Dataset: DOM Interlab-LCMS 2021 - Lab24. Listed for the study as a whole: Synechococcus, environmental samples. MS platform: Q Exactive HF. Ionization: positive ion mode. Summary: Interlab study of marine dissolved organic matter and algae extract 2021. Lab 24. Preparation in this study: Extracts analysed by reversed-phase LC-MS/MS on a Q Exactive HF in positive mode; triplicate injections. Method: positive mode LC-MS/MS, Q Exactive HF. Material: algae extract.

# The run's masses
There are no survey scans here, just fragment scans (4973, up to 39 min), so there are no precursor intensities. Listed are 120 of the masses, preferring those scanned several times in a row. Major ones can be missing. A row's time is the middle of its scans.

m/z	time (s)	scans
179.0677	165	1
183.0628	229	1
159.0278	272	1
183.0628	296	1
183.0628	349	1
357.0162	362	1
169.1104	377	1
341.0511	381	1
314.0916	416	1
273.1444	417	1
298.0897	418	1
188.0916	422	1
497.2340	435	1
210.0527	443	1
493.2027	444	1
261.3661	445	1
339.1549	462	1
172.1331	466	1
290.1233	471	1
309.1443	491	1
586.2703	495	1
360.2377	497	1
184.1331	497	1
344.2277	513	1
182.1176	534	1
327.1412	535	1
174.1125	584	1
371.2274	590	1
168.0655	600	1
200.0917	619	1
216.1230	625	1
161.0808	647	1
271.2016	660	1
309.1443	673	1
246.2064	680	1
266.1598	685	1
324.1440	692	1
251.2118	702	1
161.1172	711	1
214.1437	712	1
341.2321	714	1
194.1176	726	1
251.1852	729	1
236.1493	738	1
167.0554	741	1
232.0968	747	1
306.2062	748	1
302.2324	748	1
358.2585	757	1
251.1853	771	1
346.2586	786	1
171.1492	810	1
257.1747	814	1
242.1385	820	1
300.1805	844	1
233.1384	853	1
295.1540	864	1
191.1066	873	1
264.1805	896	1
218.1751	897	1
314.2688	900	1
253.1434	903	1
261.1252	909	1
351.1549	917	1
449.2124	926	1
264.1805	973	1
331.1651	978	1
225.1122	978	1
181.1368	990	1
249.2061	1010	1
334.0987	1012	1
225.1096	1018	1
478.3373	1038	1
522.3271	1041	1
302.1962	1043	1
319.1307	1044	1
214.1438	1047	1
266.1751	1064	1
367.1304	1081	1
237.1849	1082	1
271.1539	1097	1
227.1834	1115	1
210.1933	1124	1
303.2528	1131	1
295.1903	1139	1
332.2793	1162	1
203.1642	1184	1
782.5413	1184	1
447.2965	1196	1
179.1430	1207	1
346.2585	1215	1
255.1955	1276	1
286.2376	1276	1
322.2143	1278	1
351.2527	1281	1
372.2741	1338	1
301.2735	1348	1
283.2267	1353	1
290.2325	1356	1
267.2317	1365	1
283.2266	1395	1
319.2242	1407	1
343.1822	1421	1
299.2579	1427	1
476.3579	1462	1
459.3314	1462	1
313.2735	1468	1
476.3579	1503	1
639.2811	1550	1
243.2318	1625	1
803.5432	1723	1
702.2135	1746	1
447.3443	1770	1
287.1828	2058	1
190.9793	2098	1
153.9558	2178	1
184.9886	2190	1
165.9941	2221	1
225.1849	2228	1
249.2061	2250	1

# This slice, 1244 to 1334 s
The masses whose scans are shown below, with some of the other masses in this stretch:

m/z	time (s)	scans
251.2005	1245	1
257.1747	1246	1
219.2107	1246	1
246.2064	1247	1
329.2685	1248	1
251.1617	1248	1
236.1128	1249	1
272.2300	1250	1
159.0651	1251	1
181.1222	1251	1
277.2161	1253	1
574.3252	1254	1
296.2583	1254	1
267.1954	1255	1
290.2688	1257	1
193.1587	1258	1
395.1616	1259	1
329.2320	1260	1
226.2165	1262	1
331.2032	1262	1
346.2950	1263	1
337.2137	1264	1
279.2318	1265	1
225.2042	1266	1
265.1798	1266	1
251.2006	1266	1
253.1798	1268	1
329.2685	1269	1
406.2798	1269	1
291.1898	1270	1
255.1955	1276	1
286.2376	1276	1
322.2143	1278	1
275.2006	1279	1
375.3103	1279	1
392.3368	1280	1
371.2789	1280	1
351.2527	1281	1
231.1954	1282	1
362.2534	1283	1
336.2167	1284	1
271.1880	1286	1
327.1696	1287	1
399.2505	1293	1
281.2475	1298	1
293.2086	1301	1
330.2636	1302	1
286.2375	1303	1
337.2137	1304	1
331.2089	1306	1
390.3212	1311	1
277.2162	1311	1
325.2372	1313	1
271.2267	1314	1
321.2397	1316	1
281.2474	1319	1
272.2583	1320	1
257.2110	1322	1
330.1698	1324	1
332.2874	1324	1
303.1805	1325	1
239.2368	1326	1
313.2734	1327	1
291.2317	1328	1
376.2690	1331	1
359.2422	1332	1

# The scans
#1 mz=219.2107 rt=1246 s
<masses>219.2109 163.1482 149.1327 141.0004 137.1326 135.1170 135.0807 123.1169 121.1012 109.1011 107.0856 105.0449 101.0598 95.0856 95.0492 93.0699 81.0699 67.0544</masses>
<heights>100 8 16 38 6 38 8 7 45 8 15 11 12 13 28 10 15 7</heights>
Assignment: Assigned ions: 149.1327 C11H17+, 135.1170 C10H15+. The ion is C16H27+. Possibly formed in the source.

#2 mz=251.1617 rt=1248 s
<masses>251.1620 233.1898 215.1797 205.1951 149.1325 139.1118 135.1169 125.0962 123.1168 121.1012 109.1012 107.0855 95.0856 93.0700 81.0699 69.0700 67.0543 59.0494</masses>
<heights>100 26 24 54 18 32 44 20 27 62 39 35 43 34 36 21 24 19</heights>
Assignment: Ion formula probably C13H24NaO3+. A better scan would help confirm this.

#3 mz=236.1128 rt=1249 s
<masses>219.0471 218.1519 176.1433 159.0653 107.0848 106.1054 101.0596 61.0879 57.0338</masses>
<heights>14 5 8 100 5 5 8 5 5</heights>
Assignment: Likely triacetin, CC(=O)OCC(COC(C)=O)OC(C)=O (C9H14O6, [M+NH4]+).
Structure candidates for C9H14O6 [M+NH4]+, most likely first:
- 78% triacetin, CC(=O)OCC(COC(C)=O)OC(C)=O
- 8% 1,1-diacetyloxypropan-2-yl acetate, CC(=O)OC(C)C(OC(C)=O)OC(C)=O
- 14% none of these

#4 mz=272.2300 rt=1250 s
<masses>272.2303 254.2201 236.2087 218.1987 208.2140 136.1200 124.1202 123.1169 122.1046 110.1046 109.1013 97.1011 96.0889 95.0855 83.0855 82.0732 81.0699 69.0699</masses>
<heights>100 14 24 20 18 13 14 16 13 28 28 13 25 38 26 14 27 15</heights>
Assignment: The ion is C16H31O3+. The selected precursor is its M+1 isotope peak.

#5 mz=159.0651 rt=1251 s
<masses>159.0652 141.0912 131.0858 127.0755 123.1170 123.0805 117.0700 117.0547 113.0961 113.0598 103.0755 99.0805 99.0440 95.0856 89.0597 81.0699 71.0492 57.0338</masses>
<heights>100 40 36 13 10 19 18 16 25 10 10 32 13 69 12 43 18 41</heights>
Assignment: The ion is C7H11O4+. Possibly formed in the source.

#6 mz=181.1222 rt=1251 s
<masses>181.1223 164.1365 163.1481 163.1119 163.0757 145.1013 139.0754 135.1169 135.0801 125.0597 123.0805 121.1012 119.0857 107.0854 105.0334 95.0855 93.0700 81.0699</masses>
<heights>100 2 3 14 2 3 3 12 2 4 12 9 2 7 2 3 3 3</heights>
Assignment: Peaks explained: 163.1119 C11H15O+, 135.1169 C10H15+, 123.0805 C8H11O+. Likely Dihydroactinidiolide, CC1(C)CCCC2(C)OC(=O)C=C12 or a close isomer (C11H16O2, [M+H]+). Class: Benzofurans.
Structure candidates for C11H16O2 [M+H]+, most likely first:
- 40% Dihydroactinidiolide, CC1(C)CCCC2(C)OC(=O)C=C12
- 60% none of these

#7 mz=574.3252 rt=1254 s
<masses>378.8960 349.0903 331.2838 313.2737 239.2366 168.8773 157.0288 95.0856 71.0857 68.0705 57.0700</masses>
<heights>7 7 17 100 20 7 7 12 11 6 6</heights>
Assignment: Fragment formulas: 331.2838 C19H39O4+, 313.2737 C19H37O3+, 239.2366 C16H31O+. Tentatively the lipid SQMG 16:0 (C25H48O11S, [M+NH4]+).

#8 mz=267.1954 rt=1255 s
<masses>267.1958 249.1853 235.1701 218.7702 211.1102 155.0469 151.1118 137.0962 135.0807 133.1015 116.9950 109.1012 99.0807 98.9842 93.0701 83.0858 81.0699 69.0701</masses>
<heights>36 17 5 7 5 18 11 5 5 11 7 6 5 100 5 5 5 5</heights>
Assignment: Assigned product ions: 249.1853 C16H25O2+, 151.1118 C10H15O+, 133.1015 C10H13+, 109.1012 C8H13+. The ion is C16H27O3+. Much of the strong signal is not assigned to this ion.

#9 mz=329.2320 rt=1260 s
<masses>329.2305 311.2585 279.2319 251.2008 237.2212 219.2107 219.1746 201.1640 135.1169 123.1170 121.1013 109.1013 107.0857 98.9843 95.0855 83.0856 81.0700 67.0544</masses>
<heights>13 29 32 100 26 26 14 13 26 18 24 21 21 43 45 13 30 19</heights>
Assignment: Ion formula probably C18H33O5+. A better scan would help confirm this.

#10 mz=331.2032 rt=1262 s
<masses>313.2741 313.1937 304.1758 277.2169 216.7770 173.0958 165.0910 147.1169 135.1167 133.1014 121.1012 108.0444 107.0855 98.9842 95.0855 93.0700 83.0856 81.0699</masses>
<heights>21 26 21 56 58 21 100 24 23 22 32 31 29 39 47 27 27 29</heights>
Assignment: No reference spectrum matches. No formula scored well. Neutral losses: H2O to 313.1937. Fragments with one fitting formula: 108.0444 C6H6NO+, 107.0855 C8H11+, 95.0855 C7H11+, 93.0700 C7H9+, 81.0699 C6H9+.

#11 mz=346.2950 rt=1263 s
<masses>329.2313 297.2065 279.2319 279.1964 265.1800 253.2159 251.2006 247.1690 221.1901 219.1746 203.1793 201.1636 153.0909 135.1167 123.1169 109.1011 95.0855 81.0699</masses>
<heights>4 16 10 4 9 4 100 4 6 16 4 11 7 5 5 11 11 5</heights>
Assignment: Fragments: 279.2319 C18H31O2+, 251.2006 C16H27O2+, 153.0909 C9H13O2+, 123.1169 C9H15+, 109.1011 C8H13+, 95.0855 C7H11+. Ion C19H40NO4+, likely [M+NH4]+ of C19H36O4; structure open.

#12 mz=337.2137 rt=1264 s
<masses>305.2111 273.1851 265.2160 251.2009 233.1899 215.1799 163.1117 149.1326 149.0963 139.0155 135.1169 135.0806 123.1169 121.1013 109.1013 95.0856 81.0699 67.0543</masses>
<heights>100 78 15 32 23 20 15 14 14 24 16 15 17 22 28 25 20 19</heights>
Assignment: Ion formula probably C16H34O5P+. Another ion of the same compound would help confirm this.

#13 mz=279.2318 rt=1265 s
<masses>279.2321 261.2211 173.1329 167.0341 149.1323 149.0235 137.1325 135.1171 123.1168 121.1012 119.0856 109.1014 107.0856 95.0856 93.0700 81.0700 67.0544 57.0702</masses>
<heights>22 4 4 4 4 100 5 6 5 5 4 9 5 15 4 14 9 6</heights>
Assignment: The ion is C18H31O2+. Much of the strong signal is not assigned to this ion.

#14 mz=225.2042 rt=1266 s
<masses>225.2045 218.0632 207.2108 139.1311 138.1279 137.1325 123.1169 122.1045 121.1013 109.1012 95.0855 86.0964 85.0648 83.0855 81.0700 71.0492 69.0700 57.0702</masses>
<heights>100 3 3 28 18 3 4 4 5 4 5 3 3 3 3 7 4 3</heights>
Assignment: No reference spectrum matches. No formula scored well. Fragments with one fitting formula: 86.0964 C5H12N+.

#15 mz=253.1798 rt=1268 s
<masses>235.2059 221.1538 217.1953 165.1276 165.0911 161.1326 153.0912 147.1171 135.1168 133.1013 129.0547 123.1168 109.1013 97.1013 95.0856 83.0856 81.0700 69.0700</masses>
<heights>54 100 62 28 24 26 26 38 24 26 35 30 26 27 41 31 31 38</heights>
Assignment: Fragments: 221.1538 C14H21O2+, 147.1171 C11H15+, 95.0856 C7H11+, 69.0700 C5H9+. Ion C15H25O3+, likely [M+H]+ of C15H24O3; structure open.

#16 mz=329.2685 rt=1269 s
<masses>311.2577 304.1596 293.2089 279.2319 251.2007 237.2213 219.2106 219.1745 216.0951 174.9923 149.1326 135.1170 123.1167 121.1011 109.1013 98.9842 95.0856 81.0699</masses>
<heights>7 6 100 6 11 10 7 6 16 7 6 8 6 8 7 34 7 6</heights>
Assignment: Ion formula probably C19H37O4+. Much of the strong signal is not assigned to this ion.

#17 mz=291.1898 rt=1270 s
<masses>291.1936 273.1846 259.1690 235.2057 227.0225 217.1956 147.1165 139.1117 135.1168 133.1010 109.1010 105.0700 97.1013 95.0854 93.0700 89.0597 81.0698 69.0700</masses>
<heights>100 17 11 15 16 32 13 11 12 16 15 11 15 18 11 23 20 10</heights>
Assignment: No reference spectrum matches. No formula scored well. Fragments with one fitting formula: 133.1010 C10H13+, 109.1010 C8H13+, 95.0854 C7H11+, 89.0597 C4H9O2+, 81.0698 C6H9+. Commonly read as 89.0597 (polyethylene glycol unit), though other structures fit.

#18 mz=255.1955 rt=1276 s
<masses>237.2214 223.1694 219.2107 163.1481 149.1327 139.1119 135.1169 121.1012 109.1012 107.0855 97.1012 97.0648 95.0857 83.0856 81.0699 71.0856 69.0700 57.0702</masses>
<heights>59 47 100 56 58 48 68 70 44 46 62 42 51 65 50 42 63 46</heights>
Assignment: Fragment formulas: 135.1169 C10H15+, 83.0856 C6H11+. The ion is C15H27O3+.

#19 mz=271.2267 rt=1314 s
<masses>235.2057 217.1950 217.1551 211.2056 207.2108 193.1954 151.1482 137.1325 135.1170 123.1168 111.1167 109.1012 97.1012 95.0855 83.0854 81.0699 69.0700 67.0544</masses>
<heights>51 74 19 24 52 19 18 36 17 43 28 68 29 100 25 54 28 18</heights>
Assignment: Level 3: related to the [M+H]+ ion of Neodihydroprotolichesterinic acid, CC1C(=O)OC(CCCCCCCCCC(C)(C)C)C1C(=O)O, with -C3H4O (-56.0262 Da). 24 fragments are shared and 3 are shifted. Likely C16H30O3, observed as [M+H]+. Treat the relationship as a lead only.

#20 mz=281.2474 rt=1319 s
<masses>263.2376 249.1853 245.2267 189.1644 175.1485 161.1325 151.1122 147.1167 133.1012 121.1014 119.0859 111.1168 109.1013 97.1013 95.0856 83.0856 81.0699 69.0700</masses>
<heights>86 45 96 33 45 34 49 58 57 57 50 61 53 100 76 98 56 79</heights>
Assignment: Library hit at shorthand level: FA 18:2 | C18H32O2 | [M+H]+. Class: fatty acid.

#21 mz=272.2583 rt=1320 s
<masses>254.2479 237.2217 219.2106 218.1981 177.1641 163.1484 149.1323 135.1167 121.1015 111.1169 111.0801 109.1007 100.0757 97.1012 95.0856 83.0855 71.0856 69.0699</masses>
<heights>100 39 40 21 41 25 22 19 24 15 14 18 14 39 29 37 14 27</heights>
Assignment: Assigned ions: 254.2479 C16H32NO+, 177.1641 C13H21+. The ion is C16H34NO2+. Class: Fatty Acyls.

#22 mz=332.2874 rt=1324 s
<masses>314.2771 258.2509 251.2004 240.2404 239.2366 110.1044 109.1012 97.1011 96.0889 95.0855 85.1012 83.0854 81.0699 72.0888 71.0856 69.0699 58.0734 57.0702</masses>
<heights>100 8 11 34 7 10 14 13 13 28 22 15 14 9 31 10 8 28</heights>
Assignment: Ion formula probably C19H39O4+. The selected precursor is its M+1 isotope peak.

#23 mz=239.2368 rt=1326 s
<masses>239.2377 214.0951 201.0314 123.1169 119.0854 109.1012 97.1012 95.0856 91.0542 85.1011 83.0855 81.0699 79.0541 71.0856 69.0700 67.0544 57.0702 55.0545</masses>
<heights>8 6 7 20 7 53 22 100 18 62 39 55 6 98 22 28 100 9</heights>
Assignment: The ion is C16H31O+. Class: Fatty Acyls.

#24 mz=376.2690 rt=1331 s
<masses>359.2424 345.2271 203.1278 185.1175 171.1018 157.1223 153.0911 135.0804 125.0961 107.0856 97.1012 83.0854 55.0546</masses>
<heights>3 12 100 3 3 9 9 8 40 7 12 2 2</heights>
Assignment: Peaks explained: 203.1278 C10H19O4+, 125.0961 C8H13O+. The ion is C19H38NO6+. Class: Fatty Acyls.

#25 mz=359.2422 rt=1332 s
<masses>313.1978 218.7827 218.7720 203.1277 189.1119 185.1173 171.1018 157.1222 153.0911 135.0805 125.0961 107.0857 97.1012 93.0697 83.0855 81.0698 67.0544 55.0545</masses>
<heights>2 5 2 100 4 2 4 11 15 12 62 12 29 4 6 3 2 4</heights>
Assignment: Ion C19H35O6+, likely [M+H]+ of C19H34O6; structure open. Class: Fatty Acyls.

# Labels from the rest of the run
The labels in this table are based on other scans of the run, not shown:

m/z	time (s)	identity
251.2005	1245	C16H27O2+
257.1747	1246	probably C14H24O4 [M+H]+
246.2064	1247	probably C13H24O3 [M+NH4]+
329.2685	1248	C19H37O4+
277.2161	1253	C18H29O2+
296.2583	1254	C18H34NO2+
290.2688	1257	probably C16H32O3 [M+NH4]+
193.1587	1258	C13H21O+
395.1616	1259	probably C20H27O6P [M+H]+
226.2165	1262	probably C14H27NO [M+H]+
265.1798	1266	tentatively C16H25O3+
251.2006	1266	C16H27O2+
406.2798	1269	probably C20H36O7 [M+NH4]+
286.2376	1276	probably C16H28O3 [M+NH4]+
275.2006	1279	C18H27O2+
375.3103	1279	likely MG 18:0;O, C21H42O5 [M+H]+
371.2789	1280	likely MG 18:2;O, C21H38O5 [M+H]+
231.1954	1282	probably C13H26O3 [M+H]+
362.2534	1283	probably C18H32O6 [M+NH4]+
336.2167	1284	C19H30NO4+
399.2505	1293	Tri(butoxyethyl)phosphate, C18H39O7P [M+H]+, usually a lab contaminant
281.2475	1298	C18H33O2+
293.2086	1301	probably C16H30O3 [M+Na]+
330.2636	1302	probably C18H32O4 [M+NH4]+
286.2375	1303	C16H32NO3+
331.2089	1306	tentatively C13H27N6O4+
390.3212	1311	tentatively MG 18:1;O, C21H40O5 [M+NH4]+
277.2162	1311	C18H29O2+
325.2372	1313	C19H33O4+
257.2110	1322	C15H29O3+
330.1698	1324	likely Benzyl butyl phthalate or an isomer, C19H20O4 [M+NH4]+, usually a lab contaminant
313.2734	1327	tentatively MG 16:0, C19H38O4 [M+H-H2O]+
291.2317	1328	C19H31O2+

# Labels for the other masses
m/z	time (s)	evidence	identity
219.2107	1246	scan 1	C16H27+
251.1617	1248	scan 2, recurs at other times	tentatively C13H24NaO3+ (perhaps background, or a peak's tail)
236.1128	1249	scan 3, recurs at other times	likely triacetin, C9H14O6 [M+NH4]+ (perhaps background, or a peak's tail)
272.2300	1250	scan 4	perhaps an isotope peak of C16H31O3+
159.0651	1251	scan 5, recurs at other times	C7H11O4+ (perhaps background, or a peak's tail)
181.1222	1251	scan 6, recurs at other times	likely Dihydroactinidiolide or an isomer, C11H16O2 [M+H]+ (perhaps background, or a peak's tail)
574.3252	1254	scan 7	tentatively SQMG 16:0, C25H48O11S [M+NH4]+
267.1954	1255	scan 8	probably C16H27O3+ (the spectrum may be mixed)
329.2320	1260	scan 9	tentatively C18H33O5+
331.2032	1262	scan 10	unknown
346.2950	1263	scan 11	probably C19H36O4 [M+NH4]+
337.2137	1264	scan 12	tentatively C16H34O5P+
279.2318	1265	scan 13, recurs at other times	probably C18H31O2+ (the spectrum may be mixed) (perhaps background, or a peak's tail)
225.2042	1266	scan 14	unknown
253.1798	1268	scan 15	probably C15H24O3 [M+H]+
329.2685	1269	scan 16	tentatively C19H37O4+ (the spectrum may be mixed)
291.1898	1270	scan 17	unknown
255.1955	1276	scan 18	C15H27O3+
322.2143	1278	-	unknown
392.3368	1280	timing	probably [M+NH4]+ of the molecule that gives 375.3103 (likely MG 18:0;O)
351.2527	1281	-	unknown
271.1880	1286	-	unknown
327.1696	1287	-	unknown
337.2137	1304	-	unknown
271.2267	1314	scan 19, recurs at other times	probably C16H30O3 [M+H]+ (perhaps background, or a peak's tail)
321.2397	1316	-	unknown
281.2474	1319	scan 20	putatively FA 18:2, C18H32O2 [M+H]+
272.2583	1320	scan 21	C16H34NO2+
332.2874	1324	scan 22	perhaps an isotope peak of C19H39O4+
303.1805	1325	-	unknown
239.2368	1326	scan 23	C16H31O+
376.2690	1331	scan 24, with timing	probably [M+NH4]+ of the molecule that gives 359.2422 (C19H34O6)
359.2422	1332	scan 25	probably C19H34O6 [M+H]+

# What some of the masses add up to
- At 1279 s, 2 masses probably come from one molecule, likely MG 18:0;O (C21H42O5): 375.3103 [M+H]+ and 392.3368 [M+NH4]+.
- At 1332 s, 2 masses probably come from one molecule, C19H34O6: 359.2422 [M+H]+ and 376.2690 [M+NH4]+.